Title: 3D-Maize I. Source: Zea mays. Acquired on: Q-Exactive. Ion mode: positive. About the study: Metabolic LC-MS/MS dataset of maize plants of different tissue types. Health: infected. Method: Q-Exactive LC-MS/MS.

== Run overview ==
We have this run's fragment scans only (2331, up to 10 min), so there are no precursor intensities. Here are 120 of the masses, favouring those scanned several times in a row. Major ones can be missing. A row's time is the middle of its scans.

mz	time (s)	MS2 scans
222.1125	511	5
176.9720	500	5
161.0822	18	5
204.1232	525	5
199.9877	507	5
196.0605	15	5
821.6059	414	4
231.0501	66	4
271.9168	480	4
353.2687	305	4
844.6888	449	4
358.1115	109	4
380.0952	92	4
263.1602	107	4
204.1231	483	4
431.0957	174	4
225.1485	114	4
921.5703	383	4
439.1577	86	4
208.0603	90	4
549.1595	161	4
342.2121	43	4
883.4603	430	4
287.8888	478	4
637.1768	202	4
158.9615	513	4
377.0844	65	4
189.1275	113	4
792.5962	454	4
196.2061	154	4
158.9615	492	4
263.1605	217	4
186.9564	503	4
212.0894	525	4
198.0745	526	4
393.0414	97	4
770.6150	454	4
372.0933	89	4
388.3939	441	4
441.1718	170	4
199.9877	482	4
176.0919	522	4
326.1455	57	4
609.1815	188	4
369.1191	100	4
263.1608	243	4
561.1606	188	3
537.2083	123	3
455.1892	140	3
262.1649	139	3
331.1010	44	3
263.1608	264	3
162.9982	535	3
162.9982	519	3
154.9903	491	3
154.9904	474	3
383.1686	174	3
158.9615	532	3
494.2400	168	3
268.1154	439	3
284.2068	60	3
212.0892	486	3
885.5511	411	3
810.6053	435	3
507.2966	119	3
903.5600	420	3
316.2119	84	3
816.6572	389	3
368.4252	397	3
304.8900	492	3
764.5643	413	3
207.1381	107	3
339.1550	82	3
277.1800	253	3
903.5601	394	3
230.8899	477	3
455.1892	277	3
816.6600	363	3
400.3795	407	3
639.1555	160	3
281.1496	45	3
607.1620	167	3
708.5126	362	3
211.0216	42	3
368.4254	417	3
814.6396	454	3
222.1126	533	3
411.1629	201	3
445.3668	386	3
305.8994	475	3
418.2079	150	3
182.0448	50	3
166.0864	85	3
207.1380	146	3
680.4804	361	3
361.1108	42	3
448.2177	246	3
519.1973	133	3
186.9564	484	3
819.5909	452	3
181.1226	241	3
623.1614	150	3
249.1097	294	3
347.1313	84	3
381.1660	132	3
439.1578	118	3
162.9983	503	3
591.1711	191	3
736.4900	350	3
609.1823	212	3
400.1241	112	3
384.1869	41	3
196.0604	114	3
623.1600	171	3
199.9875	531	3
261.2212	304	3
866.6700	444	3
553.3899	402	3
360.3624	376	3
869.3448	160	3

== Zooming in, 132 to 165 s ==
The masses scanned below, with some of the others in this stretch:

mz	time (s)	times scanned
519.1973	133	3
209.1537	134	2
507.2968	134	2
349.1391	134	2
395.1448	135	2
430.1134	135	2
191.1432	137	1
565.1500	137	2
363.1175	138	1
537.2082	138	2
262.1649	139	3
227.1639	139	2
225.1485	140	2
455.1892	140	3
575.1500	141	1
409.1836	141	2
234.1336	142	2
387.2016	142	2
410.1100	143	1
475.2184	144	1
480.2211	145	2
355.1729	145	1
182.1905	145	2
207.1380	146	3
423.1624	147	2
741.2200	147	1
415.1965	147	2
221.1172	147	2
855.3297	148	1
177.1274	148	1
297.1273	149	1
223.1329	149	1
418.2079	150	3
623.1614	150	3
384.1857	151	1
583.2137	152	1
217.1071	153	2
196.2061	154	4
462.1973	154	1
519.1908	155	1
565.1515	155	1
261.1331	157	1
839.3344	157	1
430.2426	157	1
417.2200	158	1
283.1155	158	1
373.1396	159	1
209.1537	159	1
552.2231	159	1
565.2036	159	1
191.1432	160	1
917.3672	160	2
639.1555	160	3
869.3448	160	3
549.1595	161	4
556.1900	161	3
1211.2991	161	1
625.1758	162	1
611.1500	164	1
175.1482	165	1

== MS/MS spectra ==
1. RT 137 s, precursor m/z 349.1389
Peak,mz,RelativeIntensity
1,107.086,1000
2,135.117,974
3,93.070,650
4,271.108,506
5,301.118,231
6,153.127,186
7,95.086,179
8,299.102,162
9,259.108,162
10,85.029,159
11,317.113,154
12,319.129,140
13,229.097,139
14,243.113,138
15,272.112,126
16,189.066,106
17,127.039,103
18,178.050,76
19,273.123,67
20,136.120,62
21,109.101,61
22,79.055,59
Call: C17H21N2O6+; most likely C17H20N2O6 as [M+H]+. No structure assigned. This scan alone may not settle the call.
Fragment ions: 79.055 C6H7+; 85.029 C4H5O2+; 93.070 C7H9+; 95.086 C7H11+; 107.086 C8H11+; 109.101 C8H13+; 127.039 C6H7O3+; 135.117 C10H15+; 153.127 C10H17O+; 178.050 C9H8NO3+; 189.066 C10H9N2O2+; 229.097 C13H13N2O2+; 243.113 C14H15N2O2+; 259.108 C14H15N2O3+ (C3H6O3 lost); 271.108 C15H15N2O3+ (C2H6O3 lost); 273.123 C15H17N2O3+ (C2H4O3 lost); 299.102 C16H15N2O4+; 301.118 C16H17N2O4+ (CH4O2 lost); 317.113 C16H17N2O5+ (CH4O lost); 319.129 C16H19N2O5+ (CH2O lost)

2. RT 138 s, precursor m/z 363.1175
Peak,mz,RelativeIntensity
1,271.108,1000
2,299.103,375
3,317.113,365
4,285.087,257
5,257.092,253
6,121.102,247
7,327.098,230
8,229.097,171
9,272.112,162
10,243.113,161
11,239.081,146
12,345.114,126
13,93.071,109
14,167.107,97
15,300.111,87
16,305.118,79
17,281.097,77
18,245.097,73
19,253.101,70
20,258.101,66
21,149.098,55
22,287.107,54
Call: Losses from the precursor: 2 H2O to 327.098, CH2O2 to 317.113, CH2O2 + H2O to 299.103. Small ions: 121.102 C9H13+.

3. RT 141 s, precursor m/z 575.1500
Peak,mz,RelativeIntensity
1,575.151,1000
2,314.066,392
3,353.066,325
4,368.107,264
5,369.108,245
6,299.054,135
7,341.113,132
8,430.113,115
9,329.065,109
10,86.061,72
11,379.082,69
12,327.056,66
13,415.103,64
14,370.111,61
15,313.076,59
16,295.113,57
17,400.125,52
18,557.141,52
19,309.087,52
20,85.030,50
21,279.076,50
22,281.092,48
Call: Tentative formulas, best first: C26H27N2O13+, score 0.48. Losses from the precursor: H2O to 557.141.

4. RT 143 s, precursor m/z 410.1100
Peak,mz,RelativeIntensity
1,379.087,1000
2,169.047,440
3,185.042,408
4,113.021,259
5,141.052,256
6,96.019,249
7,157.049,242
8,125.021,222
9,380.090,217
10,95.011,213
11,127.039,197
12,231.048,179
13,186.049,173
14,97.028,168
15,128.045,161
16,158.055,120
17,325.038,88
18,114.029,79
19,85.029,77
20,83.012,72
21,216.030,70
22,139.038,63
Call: Small ions: 96.019 C3H2N3O+, 85.029 C4H5O2+.

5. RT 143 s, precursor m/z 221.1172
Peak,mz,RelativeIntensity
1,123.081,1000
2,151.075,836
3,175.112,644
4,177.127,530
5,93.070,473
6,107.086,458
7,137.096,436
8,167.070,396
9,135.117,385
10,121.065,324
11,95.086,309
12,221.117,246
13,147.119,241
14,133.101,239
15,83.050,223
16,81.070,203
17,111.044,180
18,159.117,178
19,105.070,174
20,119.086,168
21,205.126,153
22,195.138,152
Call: The ion is C13H17O3+.
Fragment ions: 81.070 C6H9+; 83.050 C5H7O+; 93.070 C7H9+; 95.086 C7H11+; 105.070 C8H9+; 107.086 C8H11+; 111.044 C6H7O2+; 119.086 C9H11+; 121.065 C8H9O+; 123.081 C8H11O+ (C5H6O2 lost); 133.101 C10H13+ (C3H4O3 lost); 135.117 C10H15+ (C3H2O3 lost); 137.096 C9H13O+ (C4H4O2 lost); 151.075 C9H11O2+ (C4H6O lost); 159.117 C12H15+ (CH2O3 lost); 167.070 C9H11O3+ (C4H6 lost); 175.112 C12H15O+ (CH2O2 lost); 177.127 C12H17O+ (CO2 lost); 221.117 C13H17O3+ precursor

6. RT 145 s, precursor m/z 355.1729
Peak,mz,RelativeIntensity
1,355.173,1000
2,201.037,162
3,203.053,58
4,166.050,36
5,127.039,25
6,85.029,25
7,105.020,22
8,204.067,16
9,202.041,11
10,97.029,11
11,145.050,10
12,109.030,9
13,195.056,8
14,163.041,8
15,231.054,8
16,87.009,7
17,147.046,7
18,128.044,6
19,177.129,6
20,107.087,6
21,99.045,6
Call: C16H28NaO7+; most likely C16H28O7 as [M+Na]+. No structure assigned.
Fragment ions: 85.029 C4H5O2+; 97.029 C5H5O2+; 127.039 C6H7O3+; 145.050 C6H9O4+; 201.037 C6H10NaO6+; 203.053 C6H12NaO6+; 355.173 C16H28NaO7+ precursor

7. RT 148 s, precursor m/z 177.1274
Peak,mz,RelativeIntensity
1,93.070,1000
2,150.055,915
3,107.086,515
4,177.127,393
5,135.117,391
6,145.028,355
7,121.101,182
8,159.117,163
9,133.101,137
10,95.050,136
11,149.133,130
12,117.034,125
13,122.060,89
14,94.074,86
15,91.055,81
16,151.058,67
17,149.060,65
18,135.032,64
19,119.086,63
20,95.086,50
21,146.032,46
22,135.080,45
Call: The ion is C12H17O+.
Fragment ions: 91.055 C7H7+ (C5H10O lost); 93.070 C7H9+ (C5H8O lost); 95.050 C6H7O+ (C6H10 lost); 95.086 C7H11+ (C5H6O lost); 107.086 C8H11+ (C4H6O lost); 119.086 C9H11+ (C3H6O lost); 121.101 C9H13+ (C3H4O lost); 133.101 C10H13+ (C2H4O lost); 135.080 C9H11O+ (C3H6 lost); 135.117 C10H15+ (C2H2O lost); 149.133 C11H17+ (CO lost); 159.117 C12H15+ (H2O lost); 177.127 C12H17O+ precursor

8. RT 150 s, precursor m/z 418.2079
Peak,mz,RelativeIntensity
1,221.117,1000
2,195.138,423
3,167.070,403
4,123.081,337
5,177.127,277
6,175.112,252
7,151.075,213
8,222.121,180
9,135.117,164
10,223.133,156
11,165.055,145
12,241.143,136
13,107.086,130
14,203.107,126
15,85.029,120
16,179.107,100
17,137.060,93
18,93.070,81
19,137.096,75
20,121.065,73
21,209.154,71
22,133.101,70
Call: C19H32NO9+; most likely C19H28O9 as [M+NH4]+. No structure assigned. This scan alone may not settle the call.
Fragment ions: 85.029 C4H5O2+; 93.070 C7H9+; 107.086 C8H11+; 121.065 C8H9O+; 123.081 C8H11O+; 133.101 C10H13+; 135.117 C10H15+; 137.060 C8H9O2+; 137.096 C9H13O+; 151.075 C9H11O2+; 165.055 C9H9O3+; 167.070 C9H11O3+; 175.112 C12H15O+; 177.127 C12H17O+; 179.107 C11H15O2+; 195.138 C12H19O2+; 203.107 C13H15O2+; 209.154 C13H21O2+; 221.117 C13H17O3+; 223.133 C13H19O3+; 241.143 C13H21O4+

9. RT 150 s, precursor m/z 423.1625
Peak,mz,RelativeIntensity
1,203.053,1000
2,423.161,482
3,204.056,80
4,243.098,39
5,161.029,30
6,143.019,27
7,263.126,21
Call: Appears at about the same time as scan 8, and the two masses fit one molecule, C19H28O9, as [M+NH4]+ there and [M+Na]+ here. That would make the ion C19H28NaO9+.
Fragment ions: 203.053 C6H12NaO6+; 423.161 C19H28NaO9+ precursor

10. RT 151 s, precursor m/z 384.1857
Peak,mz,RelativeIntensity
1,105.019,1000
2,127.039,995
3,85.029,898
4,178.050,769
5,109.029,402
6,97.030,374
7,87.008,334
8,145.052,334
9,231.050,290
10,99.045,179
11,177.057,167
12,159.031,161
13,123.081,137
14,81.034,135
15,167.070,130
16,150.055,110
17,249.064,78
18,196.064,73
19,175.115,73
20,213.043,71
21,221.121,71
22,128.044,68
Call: The ion is C15H30NO10+. Likely class: Organooxygen compounds.
Fragment ions: 81.034 C5H5O+; 85.029 C4H5O2+; 87.008 C3H3O3+; 99.045 C5H7O2+; 105.019 C3H5O4+; 109.029 C6H5O2+; 123.081 C8H11O+; 127.039 C6H7O3+; 150.055 C8H8NO2+; 159.031 C9H5NO2+•; 167.070 C9H11O3+; 177.057 C13H7N+•; 178.050 C9H8NO3+

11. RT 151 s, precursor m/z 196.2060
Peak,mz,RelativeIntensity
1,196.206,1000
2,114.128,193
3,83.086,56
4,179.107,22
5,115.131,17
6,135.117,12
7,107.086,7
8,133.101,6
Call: [M+H]+ of C13H25N, probably N,N-Dicyclohexylmethylamine, CN(C1CCCCC1)C1CCCCC1. Likely class: Organonitrogen compounds.
Structure candidates for C13H25N [M+H]+, most likely first: N,N-Dicyclohexylmethylamine, CN(C1CCCCC1)C1CCCCC1: 88%; N-hept-6-enylcyclohexanamine, C=CCCCCCNC1CCCCC1: 5%; other: 7%
Fragment ions: 83.086 C6H11+ from *C1CCCCC1; 114.128 C7H16N+ from *N(C)C1CCCCC1; 196.206 C13H26N+ precursor

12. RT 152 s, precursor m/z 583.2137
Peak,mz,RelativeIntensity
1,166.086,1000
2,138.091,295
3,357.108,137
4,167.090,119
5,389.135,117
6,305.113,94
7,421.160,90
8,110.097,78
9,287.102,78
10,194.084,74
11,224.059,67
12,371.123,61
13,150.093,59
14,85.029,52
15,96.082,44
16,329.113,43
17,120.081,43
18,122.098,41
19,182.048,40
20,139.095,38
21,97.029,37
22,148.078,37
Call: Small ions: 110.097 C7H12N+, 85.029 C4H5O2+.

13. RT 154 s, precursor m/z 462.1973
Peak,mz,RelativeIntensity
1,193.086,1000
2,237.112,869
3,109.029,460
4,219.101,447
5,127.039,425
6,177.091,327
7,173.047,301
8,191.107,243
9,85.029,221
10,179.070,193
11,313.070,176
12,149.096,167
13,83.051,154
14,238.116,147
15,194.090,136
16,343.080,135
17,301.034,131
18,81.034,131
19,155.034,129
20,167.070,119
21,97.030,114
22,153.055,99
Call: The ion is C20H32NO11+.
Fragment ions: 81.034 C5H5O+; 85.029 C4H5O2+; 109.029 C6H5O2+; 127.039 C6H7O3+; 149.096 C10H13O+; 153.055 C8H9O3+; 155.034 C7H7O4+; 167.070 C9H11O3+; 173.047 C10H7NO2+•; 177.091 C11H13O2+; 179.070 C10H11O3+; 191.107 C12H15O2+; 193.086 C11H13O3+; 219.101 C13H15O3+; 237.112 C13H17O4+

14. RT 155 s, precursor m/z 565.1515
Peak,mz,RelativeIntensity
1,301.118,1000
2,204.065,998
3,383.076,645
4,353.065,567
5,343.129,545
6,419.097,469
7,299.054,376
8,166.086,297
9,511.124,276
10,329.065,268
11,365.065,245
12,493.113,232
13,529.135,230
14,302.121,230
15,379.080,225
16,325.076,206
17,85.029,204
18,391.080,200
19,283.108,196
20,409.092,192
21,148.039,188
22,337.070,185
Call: Small ions: 85.029 C4H5O2+.

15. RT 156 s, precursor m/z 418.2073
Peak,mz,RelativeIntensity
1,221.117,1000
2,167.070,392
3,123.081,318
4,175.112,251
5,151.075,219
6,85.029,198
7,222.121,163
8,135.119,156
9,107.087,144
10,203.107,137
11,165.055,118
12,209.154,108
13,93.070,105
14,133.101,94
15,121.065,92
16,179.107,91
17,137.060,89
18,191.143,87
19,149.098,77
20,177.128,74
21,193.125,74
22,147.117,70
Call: C19H32NO9+; most likely C19H28O9 as [M+NH4]+. No structure assigned.
Fragment ions: 85.029 C4H5O2+; 93.070 C7H9+; 121.065 C8H9O+; 123.081 C8H11O+; 133.101 C10H13+; 137.060 C8H9O2+; 147.117 C11H15+; 151.075 C9H11O2+; 165.055 C9H9O3+; 167.070 C9H11O3+; 175.112 C12H15O+; 177.128 C12H17O+; 179.107 C11H15O2+; 191.143 C13H19O+; 203.107 C13H15O2+; 209.154 C13H21O2+; 221.117 C13H17O3+

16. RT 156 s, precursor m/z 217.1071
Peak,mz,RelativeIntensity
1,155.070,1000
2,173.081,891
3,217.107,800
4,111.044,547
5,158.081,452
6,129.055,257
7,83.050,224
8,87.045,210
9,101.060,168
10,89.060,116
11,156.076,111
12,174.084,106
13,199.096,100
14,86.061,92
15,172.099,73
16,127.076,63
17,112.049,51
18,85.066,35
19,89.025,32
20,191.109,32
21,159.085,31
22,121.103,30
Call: [M+H]+ of C10H16O5; a weak lead is Lactone G (AA-DEG), O=C1CCCCC(=O)OCCOCCO1 or something close to it.
Structure candidates for C10H16O5 [M+H]+, most likely first: Lactone G (AA-DEG), O=C1CCCCC(=O)OCCOCCO1: 31%; other: 69%
Fragment ions: 83.050 C5H7O+; 87.045 C4H7O2+; 89.060 C4H9O2+; 101.060 C5H9O2+; 111.044 C6H7O2+; 127.076 C7H11O2+ (C3H6O3 lost); 129.055 C6H9O3+ (C4H8O2 lost); 155.070 C8H11O3+ (C2H6O2 lost); 173.081 C8H13O4+ (C2H4O lost); 199.096 C10H15O4+ (H2O lost); 217.107 C10H17O5+ precursor

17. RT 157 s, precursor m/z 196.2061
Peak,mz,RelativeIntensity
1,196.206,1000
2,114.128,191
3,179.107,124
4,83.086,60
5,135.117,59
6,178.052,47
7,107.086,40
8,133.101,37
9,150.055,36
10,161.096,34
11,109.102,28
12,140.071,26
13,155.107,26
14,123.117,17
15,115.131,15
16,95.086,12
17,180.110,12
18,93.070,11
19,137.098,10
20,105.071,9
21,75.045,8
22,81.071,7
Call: Tentatively N,N-Dicyclohexylmethylamine, CN(C1CCCCC1)C1CCCCC1 (C13H25N, [M+H]+).

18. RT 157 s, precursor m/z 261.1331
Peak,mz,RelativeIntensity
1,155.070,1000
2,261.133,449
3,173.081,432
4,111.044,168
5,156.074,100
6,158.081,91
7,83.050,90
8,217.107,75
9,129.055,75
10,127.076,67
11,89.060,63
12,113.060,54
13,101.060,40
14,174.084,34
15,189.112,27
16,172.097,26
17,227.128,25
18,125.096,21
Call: Reads as magnesium adduct ion (MgC12H19N3O2+).

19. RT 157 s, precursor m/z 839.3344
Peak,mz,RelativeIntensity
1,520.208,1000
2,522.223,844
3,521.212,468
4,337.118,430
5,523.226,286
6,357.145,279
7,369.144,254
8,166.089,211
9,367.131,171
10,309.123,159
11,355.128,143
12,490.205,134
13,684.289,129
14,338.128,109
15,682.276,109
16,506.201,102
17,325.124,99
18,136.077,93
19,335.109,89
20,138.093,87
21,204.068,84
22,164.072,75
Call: Ion formula probably C41H51N4O15+.
Fragment ions: 309.123 C18H17N2O3+; 337.118 C19H17N2O4+; 355.128 C19H19N2O5+; 357.145 C19H21N2O5+; 369.144 C20H21N2O5+; 490.205 C20H32N3O11+; 520.208 C28H30N3O7+; 522.223 C28H32N3O7+; 682.276 C38H40N3O9+

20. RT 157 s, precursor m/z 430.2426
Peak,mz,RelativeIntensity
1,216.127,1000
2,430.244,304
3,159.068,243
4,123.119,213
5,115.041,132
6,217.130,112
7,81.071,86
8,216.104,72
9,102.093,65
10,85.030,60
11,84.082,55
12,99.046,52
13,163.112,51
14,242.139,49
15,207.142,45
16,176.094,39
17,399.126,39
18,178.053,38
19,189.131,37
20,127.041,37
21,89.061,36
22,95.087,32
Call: Ion formula probably C21H36NO8+. Another ion of the same compound would help confirm this. Much of the strong signal is not assigned to this ion.

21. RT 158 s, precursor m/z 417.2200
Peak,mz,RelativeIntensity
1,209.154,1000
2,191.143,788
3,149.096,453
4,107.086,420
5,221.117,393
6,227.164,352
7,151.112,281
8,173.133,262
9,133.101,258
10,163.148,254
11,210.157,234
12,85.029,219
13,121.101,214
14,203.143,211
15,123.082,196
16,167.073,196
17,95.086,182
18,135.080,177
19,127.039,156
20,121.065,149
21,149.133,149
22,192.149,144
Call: Small ions: 173.133 C13H17+, 163.148 C12H19+, 149.133 C11H17+, 133.101 C10H13+, 121.101 C9H13+, 121.065 C8H9O+, 107.086 C8H11+, 95.086 C7H11+, 85.029 C4H5O2+.

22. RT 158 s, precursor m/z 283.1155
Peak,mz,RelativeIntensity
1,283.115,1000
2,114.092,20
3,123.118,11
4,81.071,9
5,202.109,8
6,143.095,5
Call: The ion is C12H20NaO6+. Another ion of the same compound would help confirm this.

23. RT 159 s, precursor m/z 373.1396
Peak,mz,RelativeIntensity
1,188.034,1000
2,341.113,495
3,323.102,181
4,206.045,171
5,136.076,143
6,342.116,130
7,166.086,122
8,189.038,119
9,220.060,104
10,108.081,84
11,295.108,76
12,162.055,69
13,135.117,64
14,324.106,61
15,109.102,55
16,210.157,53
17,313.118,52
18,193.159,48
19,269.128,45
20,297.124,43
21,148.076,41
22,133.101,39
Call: C19H21N2O6+; most likely C19H20N2O6 as [M+H]+. No structure assigned.
Fragment ions: 108.081 C7H10N+; 109.102 C8H13+; 135.117 C10H15+; 136.076 C8H10NO+; 148.076 C9H10NO+; 162.055 C9H8NO2+; 166.086 C9H12NO2+; 188.034 C10H6NO3+; 206.045 C10H8NO4+; 220.060 C11H10NO4+; 269.128 C16H17N2O2+; 295.108 C17H15N2O3+ (C2H6O3 lost); 297.124 C17H17N2O3+ (C2H4O3 lost); 313.118 C17H17N2O4+ (C2H4O2 lost); 323.102 C18H15N2O4+; 341.113 C18H17N2O5+ (CH4O lost)

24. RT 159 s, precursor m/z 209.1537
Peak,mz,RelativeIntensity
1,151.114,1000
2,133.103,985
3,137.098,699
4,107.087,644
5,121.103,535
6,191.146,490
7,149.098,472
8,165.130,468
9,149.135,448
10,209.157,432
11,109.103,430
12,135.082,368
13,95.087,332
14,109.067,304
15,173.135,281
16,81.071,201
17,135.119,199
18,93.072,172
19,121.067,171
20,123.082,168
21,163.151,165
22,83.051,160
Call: The ion is C13H21O2+. This scan alone may not settle the call. Much of the strong signal is not assigned to this ion.

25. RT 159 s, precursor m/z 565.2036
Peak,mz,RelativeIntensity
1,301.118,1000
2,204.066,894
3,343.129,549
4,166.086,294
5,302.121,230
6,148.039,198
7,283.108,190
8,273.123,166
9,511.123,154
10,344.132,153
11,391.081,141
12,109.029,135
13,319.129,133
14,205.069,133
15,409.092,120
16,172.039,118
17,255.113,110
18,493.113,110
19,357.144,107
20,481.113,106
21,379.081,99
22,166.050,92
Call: Ion formula probably C26H33N2O12+.
Fragment ions: 109.029 C6H5O2+; 148.039 C8H6NO2+; 166.050 C8H8NO3+; 166.086 C9H12NO2+; 172.039 C10H6NO2+; 204.066 C11H10NO3+; 255.113 C15H15N2O2+; 273.123 C15H17N2O3+; 283.108 C16H15N2O3+; 301.118 C16H17N2O4+; 319.129 C16H19N2O5+; 343.129 C18H19N2O5+; 357.144 C19H21N2O5+; 481.113 C20H21N2O12+ (C6H12 lost)

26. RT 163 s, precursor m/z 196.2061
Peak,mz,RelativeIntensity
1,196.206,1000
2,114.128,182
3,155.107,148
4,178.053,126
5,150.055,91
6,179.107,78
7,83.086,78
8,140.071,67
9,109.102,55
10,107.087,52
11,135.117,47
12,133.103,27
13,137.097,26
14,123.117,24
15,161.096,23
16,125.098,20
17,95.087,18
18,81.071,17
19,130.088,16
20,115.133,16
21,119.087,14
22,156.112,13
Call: Tentatively N,N-Dicyclohexylmethylamine, CN(C1CCCCC1)C1CCCCC1 (C13H25N, [M+H]+).

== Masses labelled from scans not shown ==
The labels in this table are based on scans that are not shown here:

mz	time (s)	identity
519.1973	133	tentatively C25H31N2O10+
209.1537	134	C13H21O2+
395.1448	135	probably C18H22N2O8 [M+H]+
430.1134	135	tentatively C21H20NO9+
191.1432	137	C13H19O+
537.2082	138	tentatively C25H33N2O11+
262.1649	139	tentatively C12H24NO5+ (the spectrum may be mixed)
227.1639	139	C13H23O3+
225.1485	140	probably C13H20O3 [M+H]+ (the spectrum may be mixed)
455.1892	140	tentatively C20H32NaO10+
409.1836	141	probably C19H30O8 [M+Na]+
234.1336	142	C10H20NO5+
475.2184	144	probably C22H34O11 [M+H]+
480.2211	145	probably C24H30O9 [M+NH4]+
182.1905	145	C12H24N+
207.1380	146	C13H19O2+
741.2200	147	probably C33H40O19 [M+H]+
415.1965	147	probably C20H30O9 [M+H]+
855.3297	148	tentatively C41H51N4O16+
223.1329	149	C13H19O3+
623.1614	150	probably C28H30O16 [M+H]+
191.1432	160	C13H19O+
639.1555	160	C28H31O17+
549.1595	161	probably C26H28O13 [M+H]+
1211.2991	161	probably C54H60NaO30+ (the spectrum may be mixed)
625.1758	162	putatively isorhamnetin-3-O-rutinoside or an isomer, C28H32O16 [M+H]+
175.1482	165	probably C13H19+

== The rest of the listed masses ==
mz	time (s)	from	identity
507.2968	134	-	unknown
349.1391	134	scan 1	probably C17H20N2O6 [M+H]+
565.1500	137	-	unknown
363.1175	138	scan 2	unknown
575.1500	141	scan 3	unknown
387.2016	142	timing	probably [M+H]+ of the molecule that gives 409.1836 (C19H30O8)
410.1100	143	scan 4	unknown
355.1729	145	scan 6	probably C16H28O7 [M+Na]+
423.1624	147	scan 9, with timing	probably [M+Na]+ of the molecule that gives 418.2079 (C19H28O9)
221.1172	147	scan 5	C13H17O3+
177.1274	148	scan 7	C12H17O+
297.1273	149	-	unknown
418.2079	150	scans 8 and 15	probably C19H28O9 [M+NH4]+
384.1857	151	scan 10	C15H30NO10+
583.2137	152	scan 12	unknown
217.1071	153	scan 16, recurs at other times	tentatively Lactone G (AA-DEG) or an isomer, C10H16O5 [M+H]+, usually a lab contaminant (perhaps background, or a peak's tail)
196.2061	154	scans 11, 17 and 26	likely N,N-Dicyclohexylmethylamine, C13H25N [M+H]+, usually a lab contaminant
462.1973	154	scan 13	C20H32NO11+
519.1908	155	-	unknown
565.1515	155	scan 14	unknown
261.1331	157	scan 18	probably a magnesium adduct ion
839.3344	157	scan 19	tentatively C41H51N4O15+
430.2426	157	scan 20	tentatively C21H36NO8+ (the spectrum may be mixed)
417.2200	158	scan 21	unknown
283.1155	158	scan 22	probably C12H20NaO6+
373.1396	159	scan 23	probably C19H20N2O6 [M+H]+
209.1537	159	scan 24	probably C13H21O2+ (the spectrum may be mixed)
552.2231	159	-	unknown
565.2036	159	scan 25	tentatively C26H33N2O12+
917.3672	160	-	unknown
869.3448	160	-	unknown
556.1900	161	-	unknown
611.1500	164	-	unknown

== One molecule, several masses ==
- At 141 s, 2 masses probably come from one molecule, C19H30O8: 409.1836 [M+Na]+ and 387.2016 [M+H]+.
- At 150 s, 2 masses probably come from one molecule, C19H28O9: 418.2079 [M+NH4]+ and 423.1624 [M+Na]+.